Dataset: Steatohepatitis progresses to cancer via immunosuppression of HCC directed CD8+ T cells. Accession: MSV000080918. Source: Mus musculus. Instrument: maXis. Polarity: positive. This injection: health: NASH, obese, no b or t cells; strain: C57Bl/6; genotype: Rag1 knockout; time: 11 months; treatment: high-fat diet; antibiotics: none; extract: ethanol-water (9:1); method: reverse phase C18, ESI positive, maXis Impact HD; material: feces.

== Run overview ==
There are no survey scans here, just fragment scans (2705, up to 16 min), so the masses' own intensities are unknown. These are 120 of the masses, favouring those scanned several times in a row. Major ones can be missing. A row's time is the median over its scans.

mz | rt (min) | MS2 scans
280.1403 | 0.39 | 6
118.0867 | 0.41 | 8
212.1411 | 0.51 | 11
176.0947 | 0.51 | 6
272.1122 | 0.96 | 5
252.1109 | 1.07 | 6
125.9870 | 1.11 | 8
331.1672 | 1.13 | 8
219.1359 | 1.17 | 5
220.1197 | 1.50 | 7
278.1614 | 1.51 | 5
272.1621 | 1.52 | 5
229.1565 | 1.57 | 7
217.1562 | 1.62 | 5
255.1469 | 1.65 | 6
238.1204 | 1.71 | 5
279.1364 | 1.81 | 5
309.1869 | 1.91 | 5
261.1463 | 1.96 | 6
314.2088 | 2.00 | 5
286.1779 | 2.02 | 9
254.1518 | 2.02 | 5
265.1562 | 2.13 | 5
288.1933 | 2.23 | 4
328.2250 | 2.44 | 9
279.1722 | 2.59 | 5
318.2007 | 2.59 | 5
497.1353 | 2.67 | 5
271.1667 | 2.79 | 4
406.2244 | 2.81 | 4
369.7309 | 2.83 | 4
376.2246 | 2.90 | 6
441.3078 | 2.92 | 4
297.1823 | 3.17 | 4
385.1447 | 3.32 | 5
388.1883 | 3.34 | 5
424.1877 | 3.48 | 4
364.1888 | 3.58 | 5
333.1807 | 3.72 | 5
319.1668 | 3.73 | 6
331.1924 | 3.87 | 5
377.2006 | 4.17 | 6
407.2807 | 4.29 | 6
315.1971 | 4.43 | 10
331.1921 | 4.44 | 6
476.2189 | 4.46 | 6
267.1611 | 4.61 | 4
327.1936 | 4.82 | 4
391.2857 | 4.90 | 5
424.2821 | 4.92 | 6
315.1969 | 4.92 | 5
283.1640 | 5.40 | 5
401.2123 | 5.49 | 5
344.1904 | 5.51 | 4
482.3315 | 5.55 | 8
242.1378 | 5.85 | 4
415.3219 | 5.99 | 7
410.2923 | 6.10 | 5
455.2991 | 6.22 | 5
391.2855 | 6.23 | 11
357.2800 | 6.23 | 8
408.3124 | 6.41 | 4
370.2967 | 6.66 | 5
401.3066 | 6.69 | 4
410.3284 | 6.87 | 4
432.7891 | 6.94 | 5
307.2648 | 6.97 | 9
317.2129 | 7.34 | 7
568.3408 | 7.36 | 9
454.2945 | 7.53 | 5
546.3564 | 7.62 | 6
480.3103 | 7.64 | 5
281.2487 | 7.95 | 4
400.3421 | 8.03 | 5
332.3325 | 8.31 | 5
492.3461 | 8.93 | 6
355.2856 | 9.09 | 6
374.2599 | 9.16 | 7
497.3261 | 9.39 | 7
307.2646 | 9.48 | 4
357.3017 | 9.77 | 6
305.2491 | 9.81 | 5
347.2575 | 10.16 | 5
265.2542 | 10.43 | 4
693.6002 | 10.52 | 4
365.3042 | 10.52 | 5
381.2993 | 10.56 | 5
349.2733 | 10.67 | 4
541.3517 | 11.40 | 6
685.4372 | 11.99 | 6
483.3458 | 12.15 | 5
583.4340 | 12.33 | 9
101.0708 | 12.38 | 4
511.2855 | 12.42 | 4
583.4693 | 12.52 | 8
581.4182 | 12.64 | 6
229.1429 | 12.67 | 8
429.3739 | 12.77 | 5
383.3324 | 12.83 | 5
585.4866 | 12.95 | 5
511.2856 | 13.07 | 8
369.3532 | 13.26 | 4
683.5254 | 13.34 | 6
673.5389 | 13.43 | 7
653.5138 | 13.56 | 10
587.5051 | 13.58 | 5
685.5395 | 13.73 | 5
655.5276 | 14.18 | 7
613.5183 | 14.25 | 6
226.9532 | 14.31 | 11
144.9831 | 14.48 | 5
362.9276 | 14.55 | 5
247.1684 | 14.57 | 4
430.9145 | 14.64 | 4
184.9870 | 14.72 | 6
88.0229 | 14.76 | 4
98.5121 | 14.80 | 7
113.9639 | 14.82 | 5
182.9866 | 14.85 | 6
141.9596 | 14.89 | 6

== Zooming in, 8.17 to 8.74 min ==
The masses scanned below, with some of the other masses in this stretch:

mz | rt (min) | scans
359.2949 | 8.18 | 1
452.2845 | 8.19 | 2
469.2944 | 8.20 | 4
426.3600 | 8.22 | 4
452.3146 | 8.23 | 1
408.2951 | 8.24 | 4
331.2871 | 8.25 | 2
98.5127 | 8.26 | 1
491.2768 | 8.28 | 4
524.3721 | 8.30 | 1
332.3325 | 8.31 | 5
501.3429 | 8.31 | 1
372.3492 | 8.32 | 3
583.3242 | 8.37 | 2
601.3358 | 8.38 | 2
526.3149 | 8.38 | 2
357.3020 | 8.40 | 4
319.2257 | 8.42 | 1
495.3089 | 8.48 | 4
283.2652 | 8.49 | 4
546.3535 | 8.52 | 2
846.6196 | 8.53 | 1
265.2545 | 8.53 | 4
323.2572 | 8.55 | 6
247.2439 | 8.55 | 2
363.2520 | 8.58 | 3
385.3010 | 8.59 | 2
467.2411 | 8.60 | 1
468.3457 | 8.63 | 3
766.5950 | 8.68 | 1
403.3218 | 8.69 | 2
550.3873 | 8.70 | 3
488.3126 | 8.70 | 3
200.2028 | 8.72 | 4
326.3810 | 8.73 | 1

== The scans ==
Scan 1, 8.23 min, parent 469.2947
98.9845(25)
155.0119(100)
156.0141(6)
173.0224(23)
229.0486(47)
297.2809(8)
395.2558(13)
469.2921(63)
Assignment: [M+H]+ of LPG O-16:1, C22H45O8P. Estimated probability 0.94.
Annotated peaks: 98.9845 = H4O4P+ | 155.0119 = C3H8O5P+ | 173.0224 = C3H10O6P+ | 229.0486 = C6H14O7P+ | 297.2809 = C19H37O2+ | 395.2558 = C19H40O6P+ (loss of C3H6O2) | 469.2921 = C22H46O8P+ precursor

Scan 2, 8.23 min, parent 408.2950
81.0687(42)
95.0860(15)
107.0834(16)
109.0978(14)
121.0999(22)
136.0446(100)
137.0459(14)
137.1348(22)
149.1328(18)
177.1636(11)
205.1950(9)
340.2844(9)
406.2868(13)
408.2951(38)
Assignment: Ion formula probably C24H42NO2S+. This scan alone may not settle the call. Much of the strong signal is not assigned to this ion.

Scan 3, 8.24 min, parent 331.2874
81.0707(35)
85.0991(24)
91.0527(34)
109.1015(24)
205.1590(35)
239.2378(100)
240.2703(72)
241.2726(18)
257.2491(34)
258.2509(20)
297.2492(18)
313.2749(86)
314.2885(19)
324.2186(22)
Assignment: Composition C19H39O4+; not identified further. This scan alone may not settle the call. Much of the strong signal is not assigned to this ion.

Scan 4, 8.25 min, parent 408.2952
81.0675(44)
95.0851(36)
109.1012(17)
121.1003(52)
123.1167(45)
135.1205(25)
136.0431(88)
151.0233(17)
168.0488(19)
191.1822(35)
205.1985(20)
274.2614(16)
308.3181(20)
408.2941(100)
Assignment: Composition C24H42NO2S+; not identified further. This scan alone may not settle the call.

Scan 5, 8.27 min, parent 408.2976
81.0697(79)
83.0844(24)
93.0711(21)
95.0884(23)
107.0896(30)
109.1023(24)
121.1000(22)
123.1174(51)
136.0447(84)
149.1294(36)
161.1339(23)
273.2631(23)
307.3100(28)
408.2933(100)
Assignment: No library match. No formula scored well. Fragments with one fitting formula: 161.1339 C12H17+, 149.1294 C6H17N2O2+, 123.1174 C9H15+, 109.1023 C8H13+, 93.0711 C7H9+, 81.0697 C6H9+.

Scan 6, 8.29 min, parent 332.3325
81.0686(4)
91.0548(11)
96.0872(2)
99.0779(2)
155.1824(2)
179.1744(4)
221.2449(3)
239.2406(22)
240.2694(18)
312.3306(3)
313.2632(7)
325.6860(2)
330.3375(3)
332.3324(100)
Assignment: Ion formula probably C23H42N+.

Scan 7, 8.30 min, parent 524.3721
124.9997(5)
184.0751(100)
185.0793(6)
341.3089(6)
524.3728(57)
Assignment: Composition C26H55NO7P+; not identified further. Estimated probability 1.00.
Annotated peaks: 124.9997 = C2H6O4P+ | 184.0751 = C5H15NO4P+ | 524.3728 = C26H55NO7P+ precursor

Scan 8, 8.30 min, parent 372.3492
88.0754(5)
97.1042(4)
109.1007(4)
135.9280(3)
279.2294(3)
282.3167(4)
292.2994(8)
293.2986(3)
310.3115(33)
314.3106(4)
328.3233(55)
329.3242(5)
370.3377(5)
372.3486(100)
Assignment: Ion formula probably C22H46NO3+. Estimated probability 0.89.
Annotated peaks: 88.0754 = C4H10NO+ | 282.3167 = C19H40N+ (loss of C3H6O3) | 310.3115 = C20H40NO+ (loss of C2H6O2) | 328.3233 = C20H42NO2+ (loss of C2H4O) | 372.3486 = C22H46NO3+ precursor

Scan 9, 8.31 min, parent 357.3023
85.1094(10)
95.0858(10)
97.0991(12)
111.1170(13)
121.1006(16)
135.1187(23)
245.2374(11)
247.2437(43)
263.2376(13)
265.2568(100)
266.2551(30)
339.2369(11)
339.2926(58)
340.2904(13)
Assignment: Composition C21H41O4+; not identified further. Much of the strong signal is not assigned to this ion.

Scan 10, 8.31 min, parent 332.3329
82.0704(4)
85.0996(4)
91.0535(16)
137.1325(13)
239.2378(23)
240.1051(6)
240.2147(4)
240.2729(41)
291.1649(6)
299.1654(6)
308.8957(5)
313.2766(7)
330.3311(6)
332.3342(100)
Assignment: Ion formula probably C23H42N+.

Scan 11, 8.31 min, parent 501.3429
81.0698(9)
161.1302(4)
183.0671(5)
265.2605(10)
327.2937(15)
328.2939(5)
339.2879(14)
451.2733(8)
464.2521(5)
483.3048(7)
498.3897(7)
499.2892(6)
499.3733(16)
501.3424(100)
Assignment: Ion formula probably C27H49O8+. This scan alone may not settle the call.

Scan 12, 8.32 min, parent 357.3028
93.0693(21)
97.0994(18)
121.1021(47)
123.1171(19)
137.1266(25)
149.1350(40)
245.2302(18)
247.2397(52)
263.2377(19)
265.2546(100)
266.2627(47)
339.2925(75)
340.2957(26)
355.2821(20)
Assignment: Ion formula probably C21H41O4+.

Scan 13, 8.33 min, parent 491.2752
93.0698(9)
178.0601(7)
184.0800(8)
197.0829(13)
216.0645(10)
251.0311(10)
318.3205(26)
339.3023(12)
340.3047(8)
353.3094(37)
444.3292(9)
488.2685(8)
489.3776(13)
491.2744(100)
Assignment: Elutes with scan 1, and together they fit one molecule, C22H45O8P, as [M+H]+ there and [M+Na]+ here. From this scan alone: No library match. No formula scored well. Fragments with one fitting formula: 93.0698 C7H9+.

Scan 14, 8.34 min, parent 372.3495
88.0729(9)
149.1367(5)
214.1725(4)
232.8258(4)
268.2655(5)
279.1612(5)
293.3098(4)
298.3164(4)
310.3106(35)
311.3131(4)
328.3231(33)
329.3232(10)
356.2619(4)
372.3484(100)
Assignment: Ion formula probably C22H46NO3+. Estimated probability 0.78.
Annotated peaks: 268.2655 = C17H34NO+ | 310.3106 = C20H40NO+ (loss of C2H6O2) | 328.3231 = C20H42NO2+ (loss of C2H4O) | 372.3484 = C22H46NO3+ precursor

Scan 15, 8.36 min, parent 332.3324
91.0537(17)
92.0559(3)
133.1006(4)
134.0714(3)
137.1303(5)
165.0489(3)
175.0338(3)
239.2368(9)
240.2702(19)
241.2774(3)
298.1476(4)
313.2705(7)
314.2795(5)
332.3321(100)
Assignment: Tentatively Benzyl-dimethyl-tetradecylammonium, CCCCCCCCCCCCCC[N+](C)(C)Cc1ccccc1 or a related isomer (C23H42N, [M]+).

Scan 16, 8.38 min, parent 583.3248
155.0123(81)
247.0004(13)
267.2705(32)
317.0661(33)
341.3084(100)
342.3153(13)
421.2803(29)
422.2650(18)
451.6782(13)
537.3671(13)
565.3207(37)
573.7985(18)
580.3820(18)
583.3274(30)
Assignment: A weak lead: LPI 18:0, C27H53O12P, [M+H-H2O]+.

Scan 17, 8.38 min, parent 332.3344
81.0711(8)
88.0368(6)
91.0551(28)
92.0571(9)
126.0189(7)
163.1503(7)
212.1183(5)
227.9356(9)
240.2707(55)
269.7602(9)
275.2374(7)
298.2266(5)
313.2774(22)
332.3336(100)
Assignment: Tentatively Benzyl-dimethyl-tetradecylammonium, CCCCCCCCCCCCCC[N+](C)(C)Cc1ccccc1 or a related isomer (C23H42N, [M]+). This scan alone may not settle the call. Estimated probability 0.52.
Annotated peaks: 81.0711 = C6H9+ | 91.0551 = C7H7+ | 240.2707 = C16H34N+ (loss of C7H8) | 332.3336 = C23H42N+ precursor

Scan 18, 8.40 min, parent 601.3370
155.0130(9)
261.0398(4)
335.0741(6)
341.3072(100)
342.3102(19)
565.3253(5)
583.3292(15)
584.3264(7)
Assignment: Comes out with scan 16, and the two masses fit one molecule, C27H53O12P, as [M+H-H2O]+ there and [M+H]+ here. Probably LPI 18:0, C27H53O12P, as [M+H]+. Estimated probability 0.78.
Annotated peaks: 335.0741 = C9H20O11P+ | 341.3072 = C21H41O3+ | 583.3292 = C27H52O11P+ (loss of H2O)

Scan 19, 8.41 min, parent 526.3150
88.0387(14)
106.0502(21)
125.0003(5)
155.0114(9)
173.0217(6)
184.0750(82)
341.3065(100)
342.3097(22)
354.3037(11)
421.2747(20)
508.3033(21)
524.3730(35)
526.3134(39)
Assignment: A weak lead: LPS 18:0, C24H48NO9P, [M+H]+. Estimated probability 0.56.
Annotated peaks: 106.0502 = C3H8NO3+ | 125.0003 = C2H6O4P+ | 155.0114 = C3H8O5P+ | 173.0217 = C3H10O6P+ | 184.0750 = C5H15NO4P+ | 341.3065 = C21H41O3+ | 354.3037 = C21H40NO3+ | 421.2747 = C21H42O6P+ | 508.3033 = C24H47NO8P+ (loss of H2O) | 526.3134 = C24H49NO9P+ precursor

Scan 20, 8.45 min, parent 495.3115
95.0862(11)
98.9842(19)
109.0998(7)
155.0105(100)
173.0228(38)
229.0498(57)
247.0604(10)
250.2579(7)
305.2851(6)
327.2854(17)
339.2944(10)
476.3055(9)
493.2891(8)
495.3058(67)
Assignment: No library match. No formula scored well. Fragments with one fitting formula: 95.0862 C7H11+.

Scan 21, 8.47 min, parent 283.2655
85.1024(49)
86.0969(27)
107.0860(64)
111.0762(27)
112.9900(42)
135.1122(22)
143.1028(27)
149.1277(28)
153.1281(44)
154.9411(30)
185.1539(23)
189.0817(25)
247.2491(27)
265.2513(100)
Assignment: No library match. No formula scored well. Fragments with one fitting formula: 85.1024 C6H13+.

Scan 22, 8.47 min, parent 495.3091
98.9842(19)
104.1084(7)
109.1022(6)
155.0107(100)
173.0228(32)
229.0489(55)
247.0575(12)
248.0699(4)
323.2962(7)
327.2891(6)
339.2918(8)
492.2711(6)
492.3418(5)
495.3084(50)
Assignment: Probably LPG O-18:2, C24H47O8P, as [M+H]+. Estimated probability 0.72.
Annotated peaks: 98.9842 = H4O4P+ | 109.1022 = C8H13+ | 155.0107 = C3H8O5P+ | 173.0228 = C3H10O6P+ | 229.0489 = C6H14O7P+ | 323.2962 = C21H39O2+ | 327.2891 = C20H39O3+ | 339.2918 = C21H39O3+ | 495.3084 = C24H48O8P+ precursor

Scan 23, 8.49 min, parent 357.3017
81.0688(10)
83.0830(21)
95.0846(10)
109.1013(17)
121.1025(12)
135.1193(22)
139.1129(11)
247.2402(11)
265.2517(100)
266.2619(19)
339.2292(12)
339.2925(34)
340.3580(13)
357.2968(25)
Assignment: Composition C21H41O4+; not identified further. This scan alone may not settle the call.

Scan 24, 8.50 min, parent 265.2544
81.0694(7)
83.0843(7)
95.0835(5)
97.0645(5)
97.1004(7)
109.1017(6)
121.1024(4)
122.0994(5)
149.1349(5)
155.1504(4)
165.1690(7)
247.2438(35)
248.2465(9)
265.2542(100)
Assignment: Ion C18H33O+, likely [M+H-H2O]+ of C18H34O2; structure open. Estimated probability 0.74.
Annotated peaks: 81.0694 = C6H9+ | 97.0645 = C6H9O+ | 109.1017 = C8H13+ | 121.1024 = C9H13+ | 247.2438 = C18H31+ (loss of H2O) | 265.2542 = C18H33O+ precursor

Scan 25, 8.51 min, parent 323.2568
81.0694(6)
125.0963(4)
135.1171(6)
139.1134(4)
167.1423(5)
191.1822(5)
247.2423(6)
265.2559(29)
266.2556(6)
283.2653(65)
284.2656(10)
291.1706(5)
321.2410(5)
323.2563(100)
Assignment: Ion formula probably C18H36NaO3+. Estimated probability 0.85.
Annotated peaks: 81.0694 = C6H9+ | 125.0963 = C8H13O+ | 135.1171 = C10H15+ | 139.1134 = C9H15O+ | 167.1423 = C9H20NaO+ | 283.2653 = C18H35O2+ (loss of HNaO) | 323.2563 = C18H36NaO3+ precursor

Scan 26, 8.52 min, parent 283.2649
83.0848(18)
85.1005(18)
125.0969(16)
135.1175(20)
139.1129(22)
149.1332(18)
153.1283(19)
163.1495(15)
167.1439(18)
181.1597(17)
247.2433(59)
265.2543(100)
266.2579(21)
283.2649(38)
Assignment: Comes out with scan 24, and the two masses fit one molecule, C18H34O2, as [M+H-H2O]+ there and [M+H]+ here. The ion is then C18H35O2+.
Annotated peaks: 125.0969 = C8H13O+ | 135.1175 = C10H15+ | 139.1129 = C9H15O+ | 149.1332 = C11H17+ | 153.1283 = C10H17O+ | 167.1439 = C11H19O+ | 181.1597 = C12H21O+ | 247.2433 = C18H31+ (loss of 2 H2O) | 265.2543 = C18H33O+ (loss of H2O) | 283.2649 = C18H35O2+ precursor

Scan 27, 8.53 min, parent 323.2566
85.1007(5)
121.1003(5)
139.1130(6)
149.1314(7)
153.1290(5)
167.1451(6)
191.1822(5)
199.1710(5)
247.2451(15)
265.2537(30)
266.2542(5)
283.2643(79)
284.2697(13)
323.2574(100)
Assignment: Ion formula probably C18H36NaO3+. Estimated probability 0.85.
Annotated peaks: 85.1007 = C6H13+ | 139.1130 = C9H15O+ | 153.1290 = C10H17O+ | 199.1710 = C12H23O2+ | 265.2537 = C18H33O+ | 283.2643 = C18H35O2+ (loss of HNaO) | 323.2574 = C18H36NaO3+ precursor

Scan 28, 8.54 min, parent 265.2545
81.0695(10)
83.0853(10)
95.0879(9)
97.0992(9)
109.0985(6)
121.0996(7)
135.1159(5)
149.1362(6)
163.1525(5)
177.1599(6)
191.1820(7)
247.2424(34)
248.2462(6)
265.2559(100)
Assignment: Composition C18H33O+; not identified further. This scan alone may not settle the call.

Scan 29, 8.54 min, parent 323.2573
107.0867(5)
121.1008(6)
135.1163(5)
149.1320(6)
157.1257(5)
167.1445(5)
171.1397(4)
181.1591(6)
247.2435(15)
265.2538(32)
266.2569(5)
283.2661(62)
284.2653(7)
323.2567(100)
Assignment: Ion formula probably C18H36NaO3+. Estimated probability 0.85.
Annotated peaks: 107.0867 = C8H11+ | 121.1008 = C9H13+ | 167.1445 = C11H19O+ | 171.1397 = C10H19O2+ | 181.1591 = C12H21O+ | 247.2435 = C18H31+ | 265.2538 = C18H33O+ | 283.2661 = C18H35O2+ (loss of HNaO) | 323.2567 = C18H36NaO3+ precursor

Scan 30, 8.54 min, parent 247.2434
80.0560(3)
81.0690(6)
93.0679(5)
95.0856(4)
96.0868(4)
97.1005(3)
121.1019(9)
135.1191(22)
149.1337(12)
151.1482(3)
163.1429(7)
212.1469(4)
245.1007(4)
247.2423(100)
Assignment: Comes out with scan 24, and together they fit one molecule, C18H34O2, as [M+H-H2O]+ there and [M+H-2H2O]+ here. The ion is then C18H31+.

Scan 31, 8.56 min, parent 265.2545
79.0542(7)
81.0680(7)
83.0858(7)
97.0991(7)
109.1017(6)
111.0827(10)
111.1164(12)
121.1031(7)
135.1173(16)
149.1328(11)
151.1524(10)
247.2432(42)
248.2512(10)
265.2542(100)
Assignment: Composition C18H33O+; not identified further. Estimated probability 0.98.
Annotated peaks: 79.0542 = C6H7+ | 83.0858 = C6H11+ | 109.1017 = C8H13+ | 111.1164 = C8H15+ | 135.1173 = C10H15+ | 149.1328 = C11H17+ | 247.2432 = C18H31+ (loss of H2O) | 265.2542 = C18H33O+ precursor

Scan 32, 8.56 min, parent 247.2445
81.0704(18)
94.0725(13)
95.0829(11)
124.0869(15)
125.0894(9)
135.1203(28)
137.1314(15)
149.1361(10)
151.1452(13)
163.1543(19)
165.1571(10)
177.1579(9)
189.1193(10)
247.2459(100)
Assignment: Elutes with scan 24, and the two masses fit one molecule, C18H34O2, as [M+H-H2O]+ there and [M+H-2H2O]+ here. Without that clue: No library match. No formula scored well. Fragments with one fitting formula: 81.0704 C6H9+.

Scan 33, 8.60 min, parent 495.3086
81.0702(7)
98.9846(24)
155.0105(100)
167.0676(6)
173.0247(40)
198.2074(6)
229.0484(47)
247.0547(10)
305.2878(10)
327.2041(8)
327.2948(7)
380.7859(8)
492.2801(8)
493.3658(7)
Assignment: A weak lead: LPG O-18:2, C24H47O8P, [M+H]+. Estimated probability 0.69.
Annotated peaks: 81.0702 = C6H9+ | 98.9846 = H4O4P+ | 155.0105 = C3H8O5P+ | 229.0484 = C6H14O7P+

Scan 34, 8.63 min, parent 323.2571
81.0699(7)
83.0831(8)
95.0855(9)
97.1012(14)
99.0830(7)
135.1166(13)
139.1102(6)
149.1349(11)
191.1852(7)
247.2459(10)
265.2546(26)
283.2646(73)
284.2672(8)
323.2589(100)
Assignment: Ion formula probably C18H36NaO3+. Estimated probability 0.85.
Annotated peaks: 81.0699 = C6H9+ | 95.0855 = C7H11+ | 97.1012 = C7H13+ | 135.1166 = C10H15+ | 139.1102 = C7H16NaO+ | 265.2546 = C18H33O+ | 283.2646 = C18H35O2+ (loss of HNaO) | 323.2589 = C18H36NaO3+ precursor

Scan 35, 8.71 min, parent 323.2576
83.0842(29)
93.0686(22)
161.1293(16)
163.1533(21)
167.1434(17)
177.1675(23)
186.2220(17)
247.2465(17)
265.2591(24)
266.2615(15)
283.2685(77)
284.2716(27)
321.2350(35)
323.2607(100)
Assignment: Ion formula probably C20H35O3+. This scan alone may not settle the call. Much of the strong signal is not assigned to this ion.

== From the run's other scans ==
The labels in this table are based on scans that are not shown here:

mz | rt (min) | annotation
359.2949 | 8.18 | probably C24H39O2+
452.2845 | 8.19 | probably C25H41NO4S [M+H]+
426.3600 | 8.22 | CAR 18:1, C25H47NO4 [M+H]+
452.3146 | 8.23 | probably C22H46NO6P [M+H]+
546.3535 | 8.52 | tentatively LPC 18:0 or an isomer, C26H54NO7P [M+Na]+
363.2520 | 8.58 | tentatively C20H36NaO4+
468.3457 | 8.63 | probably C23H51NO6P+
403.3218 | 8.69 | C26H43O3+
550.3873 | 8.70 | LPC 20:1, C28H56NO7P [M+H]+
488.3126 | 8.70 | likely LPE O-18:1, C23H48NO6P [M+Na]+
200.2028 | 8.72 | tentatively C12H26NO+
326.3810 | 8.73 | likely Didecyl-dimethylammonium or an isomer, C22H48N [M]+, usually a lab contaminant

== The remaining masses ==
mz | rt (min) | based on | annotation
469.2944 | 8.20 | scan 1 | LPG O-16:1, C22H45O8P [M+H]+
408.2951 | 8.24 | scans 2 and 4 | tentatively C24H42NO2S+ (the spectrum may be mixed)
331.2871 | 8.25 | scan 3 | probably C19H39O4+ (the spectrum may be mixed)
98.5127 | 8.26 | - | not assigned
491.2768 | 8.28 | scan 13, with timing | probably [M+Na]+ of the molecule that gives 469.2944 (LPG O-16:1)
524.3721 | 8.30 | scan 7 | C26H55NO7P+
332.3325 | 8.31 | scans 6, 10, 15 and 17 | tentatively Benzyl-dimethyl-tetradecylammonium or an isomer, C23H42N [M]+, usually a lab contaminant
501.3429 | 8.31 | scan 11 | tentatively C27H49O8+
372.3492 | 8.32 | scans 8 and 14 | tentatively C22H46NO3+
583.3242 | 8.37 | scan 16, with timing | probably [M+H-H2O]+ of the molecule that gives 601.3358 (likely LPI 18:0)
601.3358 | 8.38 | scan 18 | likely LPI 18:0, C27H53O12P [M+H]+
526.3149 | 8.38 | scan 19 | tentatively LPS 18:0, C24H48NO9P [M+H]+
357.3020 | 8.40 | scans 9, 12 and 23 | probably C21H41O4+ (the spectrum may be mixed)
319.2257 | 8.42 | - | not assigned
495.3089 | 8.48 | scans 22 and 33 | likely LPG O-18:2, C24H47O8P [M+H]+
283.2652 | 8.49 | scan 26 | C18H35O2+
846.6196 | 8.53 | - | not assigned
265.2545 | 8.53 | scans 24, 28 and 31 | probably C18H34O2 [M+H-H2O]+
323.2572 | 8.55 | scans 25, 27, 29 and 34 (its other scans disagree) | tentatively C18H36NaO3+
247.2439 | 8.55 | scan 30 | tentatively C18H31+
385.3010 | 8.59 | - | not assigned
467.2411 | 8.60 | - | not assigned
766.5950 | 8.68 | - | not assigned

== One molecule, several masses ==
- At 8.20 min, 2 masses probably come from one molecule, LPG O-16:1 (C22H45O8P): 469.2944 [M+H]+ and 491.2768 [M+Na]+.
- At 8.38 min, 2 masses probably come from one molecule, likely LPI 18:0 (C27H53O12P): 601.3358 [M+H]+ and 583.3242 [M+H-H2O]+.